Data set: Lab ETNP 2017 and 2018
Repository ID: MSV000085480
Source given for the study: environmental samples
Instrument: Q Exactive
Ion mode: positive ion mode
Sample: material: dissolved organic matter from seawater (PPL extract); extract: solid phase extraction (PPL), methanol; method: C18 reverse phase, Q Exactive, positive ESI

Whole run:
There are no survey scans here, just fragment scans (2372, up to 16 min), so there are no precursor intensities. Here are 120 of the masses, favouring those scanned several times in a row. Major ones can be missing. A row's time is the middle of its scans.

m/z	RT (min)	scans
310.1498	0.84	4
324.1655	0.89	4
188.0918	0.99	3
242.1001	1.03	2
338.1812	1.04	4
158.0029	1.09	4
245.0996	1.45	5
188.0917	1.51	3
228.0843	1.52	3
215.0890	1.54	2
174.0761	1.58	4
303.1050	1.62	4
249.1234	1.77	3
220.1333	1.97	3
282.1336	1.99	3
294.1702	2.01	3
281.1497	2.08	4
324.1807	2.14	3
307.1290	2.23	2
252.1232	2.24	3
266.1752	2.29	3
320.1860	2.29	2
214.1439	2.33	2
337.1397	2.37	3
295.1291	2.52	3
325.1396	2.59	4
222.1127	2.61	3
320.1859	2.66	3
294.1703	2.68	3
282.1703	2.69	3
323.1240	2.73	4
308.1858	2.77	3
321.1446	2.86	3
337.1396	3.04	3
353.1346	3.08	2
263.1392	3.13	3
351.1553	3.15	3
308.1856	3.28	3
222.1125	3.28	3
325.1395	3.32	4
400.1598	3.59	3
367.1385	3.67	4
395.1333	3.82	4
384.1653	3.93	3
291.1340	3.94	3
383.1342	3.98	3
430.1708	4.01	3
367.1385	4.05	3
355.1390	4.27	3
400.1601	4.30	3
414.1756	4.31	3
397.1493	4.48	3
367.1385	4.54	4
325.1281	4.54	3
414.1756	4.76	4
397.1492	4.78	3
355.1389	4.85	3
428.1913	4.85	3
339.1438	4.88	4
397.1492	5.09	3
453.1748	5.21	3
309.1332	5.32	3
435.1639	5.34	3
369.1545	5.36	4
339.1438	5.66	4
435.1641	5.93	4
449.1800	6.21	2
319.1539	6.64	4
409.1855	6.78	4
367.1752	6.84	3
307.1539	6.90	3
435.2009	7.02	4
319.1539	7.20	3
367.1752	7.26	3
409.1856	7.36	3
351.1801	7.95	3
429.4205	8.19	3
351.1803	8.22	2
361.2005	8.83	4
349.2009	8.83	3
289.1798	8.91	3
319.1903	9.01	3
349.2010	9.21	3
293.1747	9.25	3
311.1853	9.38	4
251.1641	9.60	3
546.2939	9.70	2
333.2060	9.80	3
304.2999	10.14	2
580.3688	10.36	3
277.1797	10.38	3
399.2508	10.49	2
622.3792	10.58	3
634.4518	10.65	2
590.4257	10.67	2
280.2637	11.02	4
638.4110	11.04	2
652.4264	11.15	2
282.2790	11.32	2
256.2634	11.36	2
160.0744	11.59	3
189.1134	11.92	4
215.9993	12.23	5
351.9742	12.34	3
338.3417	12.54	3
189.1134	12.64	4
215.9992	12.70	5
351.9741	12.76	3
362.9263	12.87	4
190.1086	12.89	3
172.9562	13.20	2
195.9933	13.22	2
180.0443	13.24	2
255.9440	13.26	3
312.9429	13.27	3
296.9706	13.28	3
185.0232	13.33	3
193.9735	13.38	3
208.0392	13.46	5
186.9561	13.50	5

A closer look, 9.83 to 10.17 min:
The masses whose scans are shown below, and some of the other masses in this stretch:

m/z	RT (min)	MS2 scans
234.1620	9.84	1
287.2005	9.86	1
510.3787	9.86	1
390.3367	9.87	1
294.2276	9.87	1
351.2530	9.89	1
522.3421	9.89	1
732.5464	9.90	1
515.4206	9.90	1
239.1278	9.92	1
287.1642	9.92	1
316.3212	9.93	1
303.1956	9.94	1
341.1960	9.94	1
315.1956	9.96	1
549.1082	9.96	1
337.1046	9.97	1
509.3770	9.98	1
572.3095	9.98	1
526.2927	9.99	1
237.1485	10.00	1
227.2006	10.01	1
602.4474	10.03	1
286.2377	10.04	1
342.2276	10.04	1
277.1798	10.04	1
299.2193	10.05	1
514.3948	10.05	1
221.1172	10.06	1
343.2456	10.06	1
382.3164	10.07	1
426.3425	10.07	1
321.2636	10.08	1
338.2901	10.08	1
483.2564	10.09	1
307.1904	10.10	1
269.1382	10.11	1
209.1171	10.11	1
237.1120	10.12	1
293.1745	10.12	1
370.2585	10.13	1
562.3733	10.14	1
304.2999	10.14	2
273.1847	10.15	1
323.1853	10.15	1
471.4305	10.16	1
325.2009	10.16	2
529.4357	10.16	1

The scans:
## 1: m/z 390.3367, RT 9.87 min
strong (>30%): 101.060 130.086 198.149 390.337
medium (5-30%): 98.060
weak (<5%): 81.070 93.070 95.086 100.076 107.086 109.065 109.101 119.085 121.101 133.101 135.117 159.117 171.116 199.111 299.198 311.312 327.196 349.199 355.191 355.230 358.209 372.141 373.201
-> The ion is C25H44NO2+. Estimated probability 0.97. Class: Prenol lipids.
Assigned peaks:
- 390.337 precursor
- 198.149 C11H20NO2+
- 130.086 C6H12NO2+
- 101.060 C5H9O2+
- 100.076 C5H10NO+
- 98.060 C5H8NO+
- 95.086 C7H11+

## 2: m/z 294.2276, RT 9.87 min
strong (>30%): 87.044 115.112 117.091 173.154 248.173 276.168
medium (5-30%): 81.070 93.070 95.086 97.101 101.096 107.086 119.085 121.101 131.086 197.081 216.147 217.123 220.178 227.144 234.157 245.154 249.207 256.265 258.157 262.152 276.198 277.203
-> C14H32NO5+; most likely C14H28O5 as [M+NH4]+. No structure assigned. This scan alone may not settle the call. Estimated probability 0.91.
Assigned peaks:
- 249.207 C13H29O4+ (CH3NO lost)
- 173.154 C10H21O2+
- 131.086 C10H11+
- 121.101 C9H13+
- 119.085 C9H11+
- 117.091 C6H13O2+
- 115.112 C7H15O+
- 107.086 C8H11+
- 101.096 C6H13O+
- 97.101 C7H13+
- 95.086 C7H11+
- 93.070 C7H9+
- 87.044 C4H7O2+
- 81.070 C6H9+

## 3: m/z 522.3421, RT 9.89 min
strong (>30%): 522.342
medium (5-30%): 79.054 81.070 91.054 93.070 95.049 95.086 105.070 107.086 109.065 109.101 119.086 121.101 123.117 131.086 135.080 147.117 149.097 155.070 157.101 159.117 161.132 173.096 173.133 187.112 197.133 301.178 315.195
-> Best ion formula, uncertain: C29H48NO7+. Estimated probability 0.54.
Assigned peaks:
- 522.342 precursor
- 315.195 C20H27O3+
- 197.133 C15H17+
- 187.112 C13H15O+
- 173.133 C13H17+
- 173.096 C12H13O+
- 161.132 C12H17+
- 159.117 C12H15+
- 157.101 C12H13+
- 155.070 C8H11O3+
- 149.097 C10H13O+
- 147.117 C11H15+
- 135.080 C9H11O+
- 131.086 C10H11+
- 123.117 C9H15+
- 121.101 C9H13+
- 119.086 C9H11+
- 109.101 C8H13+
- 109.065 C7H9O+
- 107.086 C8H11+
- 105.070 C8H9+
- 95.086 C7H11+
- 95.049 C6H7O+
- 93.070 C7H9+
- 91.054 C7H7+
- 81.070 C6H9+
- 79.054 C6H7+

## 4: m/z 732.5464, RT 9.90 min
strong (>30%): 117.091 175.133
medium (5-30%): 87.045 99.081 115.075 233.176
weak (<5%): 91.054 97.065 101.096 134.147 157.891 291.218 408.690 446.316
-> Likely PPG (12), CC(O)COC(C)COC(C)COC(C)COC(C)COC(C)COC(C)COC(C)COC(C)COC(C)COC(C)COC(C)CO (C36H74O13, [M+NH4]+). Estimated probability 0.89. Class: Organooxygen compounds.
Ranked candidates for C36H74O13 [M+NH4]+:
- PPG (12), CC(O)COC(C)COC(C)COC(C)COC(C)COC(C)COC(C)COC(C)COC(C)COC(C)COC(C)COC(C)CO (0.89)
- something else (0.11)
Assigned peaks:
- 233.176 C12H25O4+
- 175.133 C9H19O3+
- 117.091 C6H13O2+
- 115.075 C6H11O2+
- 99.081 C6H11O+
- 87.045 C4H7O2+

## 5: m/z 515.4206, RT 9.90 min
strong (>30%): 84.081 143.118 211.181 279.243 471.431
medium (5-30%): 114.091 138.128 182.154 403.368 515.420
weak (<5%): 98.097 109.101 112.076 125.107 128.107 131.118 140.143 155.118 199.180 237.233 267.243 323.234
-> C32H55N2O3+; most likely C32H54N2O3 as [M+H]+. No structure assigned. Estimated probability 0.87. Class: Prenol lipids.
Assigned peaks:
- 515.420 precursor
- 471.431 C31H55N2O+ (CO2 lost)
- 403.368 C26H47N2O+
- 279.243 C17H31N2O+
- 211.181 C12H23N2O+
- 182.154 C11H20NO+
- 143.118 C7H15N2O+
- 138.128 C9H16N+
- 114.091 C6H12NO+
- 84.081 C5H10N+

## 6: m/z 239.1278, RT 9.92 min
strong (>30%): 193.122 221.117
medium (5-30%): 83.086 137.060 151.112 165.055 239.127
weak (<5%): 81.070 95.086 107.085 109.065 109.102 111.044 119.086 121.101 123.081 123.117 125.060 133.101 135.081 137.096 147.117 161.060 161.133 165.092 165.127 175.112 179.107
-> Level 3: related to the [M+H]+ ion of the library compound, CC(C(=O)O)=C1CCC2(C)CCC(O)C(C)C2C1=O, with -C2H4 (-28.0313 Da). That gives C13H18O4 ([M+H]+). The scaffold is a hypothesis.
Assigned peaks:
- 239.127 precursor
- 221.117 C13H17O3+ (H2O lost)
- 193.122 C12H17O2+ (CH2O2 lost)
- 179.107 C11H15O2+ (C2H4O2 lost)
- 175.112 C12H15O+ (CH2O2 + H2O lost)
- 165.127 C11H17O+ (C2H2O3 lost)
- 161.133 C12H17+ (CH2O4 lost)
- 147.117 C11H15+ (C2H4O4 lost)
- 137.096 C9H13O+
- 133.101 C10H13+
- 123.081 C8H11O+
- 121.101 C9H13+
- 119.086 C9H11+
- 109.102 C8H13+
- 109.065 C7H9O+
- 107.085 C8H11+
- 95.086 C7H11+
- 83.086 C6H11+
- 81.070 C6H9+

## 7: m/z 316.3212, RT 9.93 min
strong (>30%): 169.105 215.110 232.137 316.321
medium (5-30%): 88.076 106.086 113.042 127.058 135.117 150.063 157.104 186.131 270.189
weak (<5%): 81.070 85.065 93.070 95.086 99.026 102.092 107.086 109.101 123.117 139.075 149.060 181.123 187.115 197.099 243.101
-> C19H42NO2+; most likely C19H38O2 as [M+NH4]+. No structure assigned. Much of the strong signal is not assigned to this ion.

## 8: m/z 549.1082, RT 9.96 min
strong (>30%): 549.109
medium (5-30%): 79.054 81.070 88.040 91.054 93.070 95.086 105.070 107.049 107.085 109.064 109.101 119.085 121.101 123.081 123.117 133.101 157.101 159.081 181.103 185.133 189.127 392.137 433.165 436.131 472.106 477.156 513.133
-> Neutral losses: HCl to 513.133. Fragments with one fitting formula: 157.101 C12H13+, 133.101 C10H13+, 123.117 C9H15+, 123.081 C8H11O+, 121.101 C9H13+, 119.085 C9H11+, 109.101 C8H13+, 109.064 C7H9O+, 107.085 C8H11+, 107.049 C7H7O+, 105.070 C8H9+, 95.086 C7H11+, 93.070 C7H9+, 91.054 C7H7+, 88.040 C3H6NO2+, 81.070 C6H9+, 79.054 C6H7+. Possible markers: 91.054 (benzyl or tropylium). No formula scored well. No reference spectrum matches.

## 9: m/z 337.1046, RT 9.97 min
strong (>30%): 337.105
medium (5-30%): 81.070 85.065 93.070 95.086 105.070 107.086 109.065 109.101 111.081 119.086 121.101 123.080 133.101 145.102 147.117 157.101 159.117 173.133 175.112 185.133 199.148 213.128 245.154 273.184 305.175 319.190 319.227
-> Best ion formula, uncertain: C18H18NaO5+. This scan alone may not settle the call. Estimated probability 0.72.
Assigned peaks:
- 337.105 precursor
- 213.128 C15H17O+
- 185.133 C14H17+
- 175.112 C12H15O+
- 159.117 C12H15+
- 157.101 C12H13+
- 147.117 C11H15+
- 133.101 C10H13+
- 123.080 C8H11O+
- 121.101 C9H13+
- 119.086 C9H11+
- 111.081 C7H11O+
- 109.101 C8H13+
- 109.065 C7H9O+
- 107.086 C8H11+
- 105.070 C8H9+
- 95.086 C7H11+
- 93.070 C7H9+
- 85.065 C5H9O+
- 81.070 C6H9+

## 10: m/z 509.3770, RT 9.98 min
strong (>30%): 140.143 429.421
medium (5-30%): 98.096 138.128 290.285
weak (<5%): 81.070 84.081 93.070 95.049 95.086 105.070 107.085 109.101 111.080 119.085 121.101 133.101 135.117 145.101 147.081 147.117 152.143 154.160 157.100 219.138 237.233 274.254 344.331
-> Precursor ion composition C29H53N2O3S+; no structure assigned.
Assigned peaks:
- 429.421 C29H53N2+ (SO3 lost)
- 290.285 C20H36N+
- 237.233 C15H29N2+
- 140.143 C9H18N+
- 138.128 C9H16N+
- 109.101 C8H13+
- 98.096 C6H12N+
- 84.081 C5H10N+

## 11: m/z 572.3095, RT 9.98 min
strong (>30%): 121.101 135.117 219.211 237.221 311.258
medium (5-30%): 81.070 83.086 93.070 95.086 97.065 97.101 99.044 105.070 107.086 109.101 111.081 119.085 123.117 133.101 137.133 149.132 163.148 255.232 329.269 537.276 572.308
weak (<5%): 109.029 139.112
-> Likely the lipid SQMG 16:1 (C25H46O11S, [M+NH4]+). Estimated probability 0.79.
Assigned peaks:
- 572.308 precursor
- 329.269 C19H37O4+
- 311.258 C19H35O3+
- 255.232 C16H31O2+
- 237.221 C16H29O+
- 219.211 C16H27+
- 163.148 C12H19+
- 149.132 C11H17+
- 139.112 C9H15O+
- 137.133 C10H17+
- 135.117 C10H15+
- 133.101 C10H13+
- 123.117 C9H15+
- 121.101 C9H13+
- 119.085 C9H11+
- 111.081 C7H11O+
- 109.101 C8H13+
- 109.029 C6H5O2+
- 107.086 C8H11+
- 105.070 C8H9+
- 99.044 C5H7O2+
- 97.101 C7H13+
- 97.065 C6H9O+
- 95.086 C7H11+
- 93.070 C7H9+
- 83.086 C6H11+
- 81.070 C6H9+

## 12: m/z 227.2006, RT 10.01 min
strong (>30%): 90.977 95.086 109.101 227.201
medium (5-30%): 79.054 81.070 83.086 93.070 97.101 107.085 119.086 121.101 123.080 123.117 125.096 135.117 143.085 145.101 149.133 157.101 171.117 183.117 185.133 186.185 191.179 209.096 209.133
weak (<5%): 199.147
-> C14H27O2+; most likely C14H26O2 as [M+H]+. No structure assigned. Estimated probability 0.90.
Ranked candidates for C14H26O2 [M+H]+:
- 14-hydroxytetradec-9-en-2-one, CC(=O)CCCCCCC=CCCCCO (0.12)
- something else (0.88)
Assigned peaks:
- 227.201 precursor
- 191.179 C14H23+ (2 H2O lost)
- 149.133 C11H17+
- 125.096 C8H13O+
- 123.117 C9H15+
- 123.080 C8H11O+
- 121.101 C9H13+
- 119.086 C9H11+
- 109.101 C8H13+
- 107.085 C8H11+
- 97.101 C7H13+
- 95.086 C7H11+
- 93.070 C7H9+
- 83.086 C6H11+
- 81.070 C6H9+
- 79.054 C6H7+

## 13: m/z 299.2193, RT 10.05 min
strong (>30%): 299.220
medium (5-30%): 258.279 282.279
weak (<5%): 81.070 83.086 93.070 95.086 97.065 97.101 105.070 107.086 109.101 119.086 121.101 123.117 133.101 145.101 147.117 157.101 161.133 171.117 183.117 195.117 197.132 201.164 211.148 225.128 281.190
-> The ion is C15H32NaO4+. Another ion of the same compound would help confirm this.

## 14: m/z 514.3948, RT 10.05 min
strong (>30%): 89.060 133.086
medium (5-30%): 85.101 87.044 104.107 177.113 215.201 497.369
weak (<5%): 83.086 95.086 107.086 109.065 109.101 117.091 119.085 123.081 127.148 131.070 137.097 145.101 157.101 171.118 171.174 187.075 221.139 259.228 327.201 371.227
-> Tentatively CCCCCCCCCOCCOCCOCCOCCOCCOCCOCCOCCO (C25H52O9, [M+NH4]+). Estimated probability 0.63. Class: Organooxygen compounds.
Ranked candidates for C25H52O9 [M+NH4]+:
- CCCCCCCCCOCCOCCOCCOCCOCCOCCOCCOCCO (0.63)
- something else (0.37)
Assigned peaks:
- 497.369 C25H53O9+ (NH3 lost)
- 215.201 C13H27O2+
- 177.113 C8H17O4+
- 171.174 C11H23O+
- 133.086 C6H13O3+
- 127.148 C9H19+
- 117.091 C6H13O2+
- 109.101 C8H13+
- 107.086 C8H11+
- 89.060 C4H9O2+
- 87.044 C4H7O2+
- 85.101 C6H13+

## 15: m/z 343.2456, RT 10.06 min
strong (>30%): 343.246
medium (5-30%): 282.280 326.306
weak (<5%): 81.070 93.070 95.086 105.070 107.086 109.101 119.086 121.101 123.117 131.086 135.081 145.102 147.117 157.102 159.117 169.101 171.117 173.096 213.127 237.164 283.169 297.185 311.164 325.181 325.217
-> The ion is C17H36NaO5+. Another ion of the same compound would help confirm this.

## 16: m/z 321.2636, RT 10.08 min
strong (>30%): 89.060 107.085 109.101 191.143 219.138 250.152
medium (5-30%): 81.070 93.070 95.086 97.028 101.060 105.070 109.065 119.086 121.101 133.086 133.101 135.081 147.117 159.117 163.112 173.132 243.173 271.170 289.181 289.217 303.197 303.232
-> C17H37O5+; most likely C17H36O5 as [M+H]+. No structure assigned. Estimated probability 0.93. Class: Organooxygen compounds. This scan alone may not settle the call.
Ranked candidates for C17H36O5 [M+H]+:
- 2-[2-[2-(2-nonoxyethoxy)ethoxy]ethoxy]ethanol, CCCCCCCCCOCCOCCOCCOCCO (0.24)
- something else (0.76)
Assigned peaks:
- 173.132 C13H17+
- 163.112 C11H15O+
- 159.117 C12H15+
- 147.117 C11H15+
- 135.081 C9H11O+
- 133.101 C10H13+
- 121.101 C9H13+
- 119.086 C9H11+
- 109.101 C8H13+
- 109.065 C7H9O+
- 107.085 C8H11+
- 105.070 C8H9+
- 101.060 C5H9O2+
- 97.028 C5H5O2+
- 95.086 C7H11+
- 93.070 C7H9+
- 81.070 C6H9+

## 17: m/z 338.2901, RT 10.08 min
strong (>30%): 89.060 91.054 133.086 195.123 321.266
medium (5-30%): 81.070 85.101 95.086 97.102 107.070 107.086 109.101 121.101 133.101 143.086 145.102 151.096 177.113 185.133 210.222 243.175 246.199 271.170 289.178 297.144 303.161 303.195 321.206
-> Elutes with scan 16, and the two masses fit one molecule, C17H36O5, as [M+H]+ there and [M+NH4]+ here. [M+NH4]+ of C17H36O5; a weak lead is 2-[2-[2-(2-nonoxyethoxy)ethoxy]ethoxy]ethanol, CCCCCCCCCOCCOCCOCCOCCO or something close to it. Estimated probability 0.51. Class: Organooxygen compounds.
Ranked candidates for C17H36O5 [M+NH4]+:
- 2-[2-[2-(2-nonoxyethoxy)ethoxy]ethoxy]ethanol, CCCCCCCCCOCCOCCOCCOCCO (0.34)
- something else (0.66)
Assigned peaks:
- 210.222 C14H28N+
- 195.123 C8H19O5+
- 151.096 C6H15O4+
- 133.101 C10H13+
- 121.101 C9H13+
- 109.101 C8H13+
- 107.086 C8H11+
- 107.070 C4H11O3+
- 97.102 C7H13+
- 95.086 C7H11+
- 91.054 C7H7+
- 85.101 C6H13+
- 81.070 C6H9+

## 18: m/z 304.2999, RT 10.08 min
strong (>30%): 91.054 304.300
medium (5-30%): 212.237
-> Benzododecinium, CCCCCCCCCCCC[N+](C)(C)Cc1ccccc1 or a close isomer (C21H38N, [M]+). Estimated probability 0.97. Class: Benzene and substituted derivatives.
Assigned peaks:
- 304.300 precursor
- 212.237 C14H30N+ (C7H8 lost)
- 91.054 C7H7+

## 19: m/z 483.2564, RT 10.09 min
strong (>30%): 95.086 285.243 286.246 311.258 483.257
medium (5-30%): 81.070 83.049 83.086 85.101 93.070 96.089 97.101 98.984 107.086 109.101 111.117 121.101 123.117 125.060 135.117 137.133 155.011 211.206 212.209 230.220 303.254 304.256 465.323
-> Best ion formula, uncertain: C23H40NaO9+. Estimated probability 0.75.
Assigned peaks:
- 483.257 precursor
- 311.258 C19H35O3+
- 303.254 C17H35O4+
- 285.243 C17H33O3+
- 211.206 C14H27O+
- 137.133 C10H17+
- 135.117 C10H15+
- 125.060 C7H9O2+
- 123.117 C9H15+
- 121.101 C9H13+
- 111.117 C8H15+
- 109.101 C8H13+
- 107.086 C8H11+
- 97.101 C7H13+
- 95.086 C7H11+
- 93.070 C7H9+
- 85.101 C6H13+
- 83.086 C6H11+
- 83.049 C5H7O+
- 81.070 C6H9+

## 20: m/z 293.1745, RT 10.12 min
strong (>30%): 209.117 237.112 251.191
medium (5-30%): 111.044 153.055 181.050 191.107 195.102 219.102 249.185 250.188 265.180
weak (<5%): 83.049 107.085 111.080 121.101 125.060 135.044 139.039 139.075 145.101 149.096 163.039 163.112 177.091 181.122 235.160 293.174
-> C17H25O4+; most likely C17H24O4 as [M+H]+. No structure assigned. Estimated probability 0.80.
Assigned peaks:
- 293.174 precursor
- 265.180 C16H25O3+ (CO lost)
- 249.185 C16H25O2+ (CO2 lost)
- 237.112 C13H17O4+ (C4H8 lost)
- 219.102 C13H15O3+ (C4H10O lost)
- 209.117 C12H17O3+ (C5H8O lost)
- 195.102 C11H15O3+ (C6H10O lost)
- 191.107 C12H15O2+
- 181.122 C11H17O2+
- 181.050 C9H9O4+
- 153.055 C8H9O3+
- 111.044 C6H7O2+

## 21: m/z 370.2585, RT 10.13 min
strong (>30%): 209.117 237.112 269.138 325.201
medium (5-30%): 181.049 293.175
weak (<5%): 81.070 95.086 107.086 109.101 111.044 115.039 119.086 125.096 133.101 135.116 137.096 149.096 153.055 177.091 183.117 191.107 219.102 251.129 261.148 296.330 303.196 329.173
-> Best ion formula, uncertain: C20H36NO5+. Estimated probability 0.58.
Assigned peaks:
- 325.201 C18H29O5+ (C2H7N lost)
- 293.175 C17H25O4+
- 269.138 C14H21O5+
- 209.117 C12H17O3+
- 181.049 C9H9O4+

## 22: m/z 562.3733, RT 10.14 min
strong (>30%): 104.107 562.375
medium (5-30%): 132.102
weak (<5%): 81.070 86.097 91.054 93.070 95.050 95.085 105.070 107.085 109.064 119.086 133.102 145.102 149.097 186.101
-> [M+H]+ of C32H51NO7; a weak lead is LDGCC 22:6, CCC=CCC=CCC=CCC=CCC=CCC=CCCC(=O)OCC(O)COC(OCC[N+](C)(C)C)C(=O)[O-] or something close to it. Estimated probability 0.67. Class: Glycerolipids.
Assigned peaks:
- 562.375 precursor
- 132.102 C6H14NO2+
- 104.107 C5H14NO+

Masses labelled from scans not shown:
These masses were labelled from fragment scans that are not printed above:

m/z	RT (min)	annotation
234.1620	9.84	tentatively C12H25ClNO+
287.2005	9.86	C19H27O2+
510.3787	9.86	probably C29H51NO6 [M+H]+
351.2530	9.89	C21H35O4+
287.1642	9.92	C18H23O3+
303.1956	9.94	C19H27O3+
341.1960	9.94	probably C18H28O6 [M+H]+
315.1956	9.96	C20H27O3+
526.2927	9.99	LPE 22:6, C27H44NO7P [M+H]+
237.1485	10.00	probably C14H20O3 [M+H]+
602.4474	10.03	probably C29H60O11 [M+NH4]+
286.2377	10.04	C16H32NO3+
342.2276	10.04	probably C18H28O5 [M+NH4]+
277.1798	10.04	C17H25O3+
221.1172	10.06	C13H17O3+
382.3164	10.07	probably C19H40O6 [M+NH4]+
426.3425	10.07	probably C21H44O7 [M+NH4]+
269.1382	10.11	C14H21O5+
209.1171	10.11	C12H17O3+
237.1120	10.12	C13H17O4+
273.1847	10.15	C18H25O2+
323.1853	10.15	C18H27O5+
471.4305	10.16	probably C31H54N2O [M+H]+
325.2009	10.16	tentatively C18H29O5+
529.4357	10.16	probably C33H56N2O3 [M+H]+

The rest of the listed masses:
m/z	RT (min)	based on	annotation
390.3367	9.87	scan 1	C25H44NO2+
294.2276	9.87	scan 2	probably C14H28O5 [M+NH4]+
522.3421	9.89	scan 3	tentatively C29H48NO7+
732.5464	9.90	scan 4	likely PPG (12), C36H74O13 [M+NH4]+, usually a lab contaminant
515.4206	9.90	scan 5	probably C32H54N2O3 [M+H]+
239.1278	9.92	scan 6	probably C13H18O4 [M+H]+
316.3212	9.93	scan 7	probably C19H38O2 [M+NH4]+ (the spectrum may be mixed)
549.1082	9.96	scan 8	unassigned
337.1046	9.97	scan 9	tentatively C18H18NaO5+
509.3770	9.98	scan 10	C29H53N2O3S+
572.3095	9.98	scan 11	likely SQMG 16:1, C25H46O11S [M+NH4]+
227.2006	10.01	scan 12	probably C14H26O2 [M+H]+
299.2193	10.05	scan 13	probably C15H32NaO4+
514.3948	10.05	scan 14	tentatively CCCCCCCCCOCCOCCOCCOCCOCCOCCOCCOCCO, C25H52O9 [M+NH4]+, usually a lab contaminant
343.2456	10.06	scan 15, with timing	probably [M+Na]+ of the molecule that gives 338.2901 (C17H36O5), usually a lab contaminant
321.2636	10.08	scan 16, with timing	probably [M+H]+ of the molecule that gives 338.2901 (C17H36O5), usually a lab contaminant
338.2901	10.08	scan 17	tentatively 2-[2-[2-(2-nonoxyethoxy)ethoxy]ethoxy]ethanol or an isomer, C17H36O5 [M+NH4]+, usually a lab contaminant
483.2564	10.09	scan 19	tentatively C23H40NaO9+
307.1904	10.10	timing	probably [M+H-H2O]+ of the molecule that gives 342.2276 (C18H28O5)
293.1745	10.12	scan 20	probably C17H24O4 [M+H]+
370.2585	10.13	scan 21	tentatively C20H36NO5+
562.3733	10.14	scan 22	tentatively LDGCC 22:6 or an isomer, C32H51NO7 [M+H]+
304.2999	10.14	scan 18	Benzododecinium or an isomer, C21H38N [M]+, usually a lab contaminant

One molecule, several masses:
- At 10.04 min, 2 masses probably come from one molecule, C18H28O5: 342.2276 [M+NH4]+ and 307.1904 [M+H-H2O]+.
- At 10.08 min, 3 masses probably come from one molecule, tentatively 2-[2-[2-(2-nonoxyethoxy)ethoxy]ethoxy]ethanol or an isomer (C17H36O5), usually a lab contaminant: 338.2901 [M+NH4]+, 321.2636 [M+H]+ and 343.2456 [M+Na]+.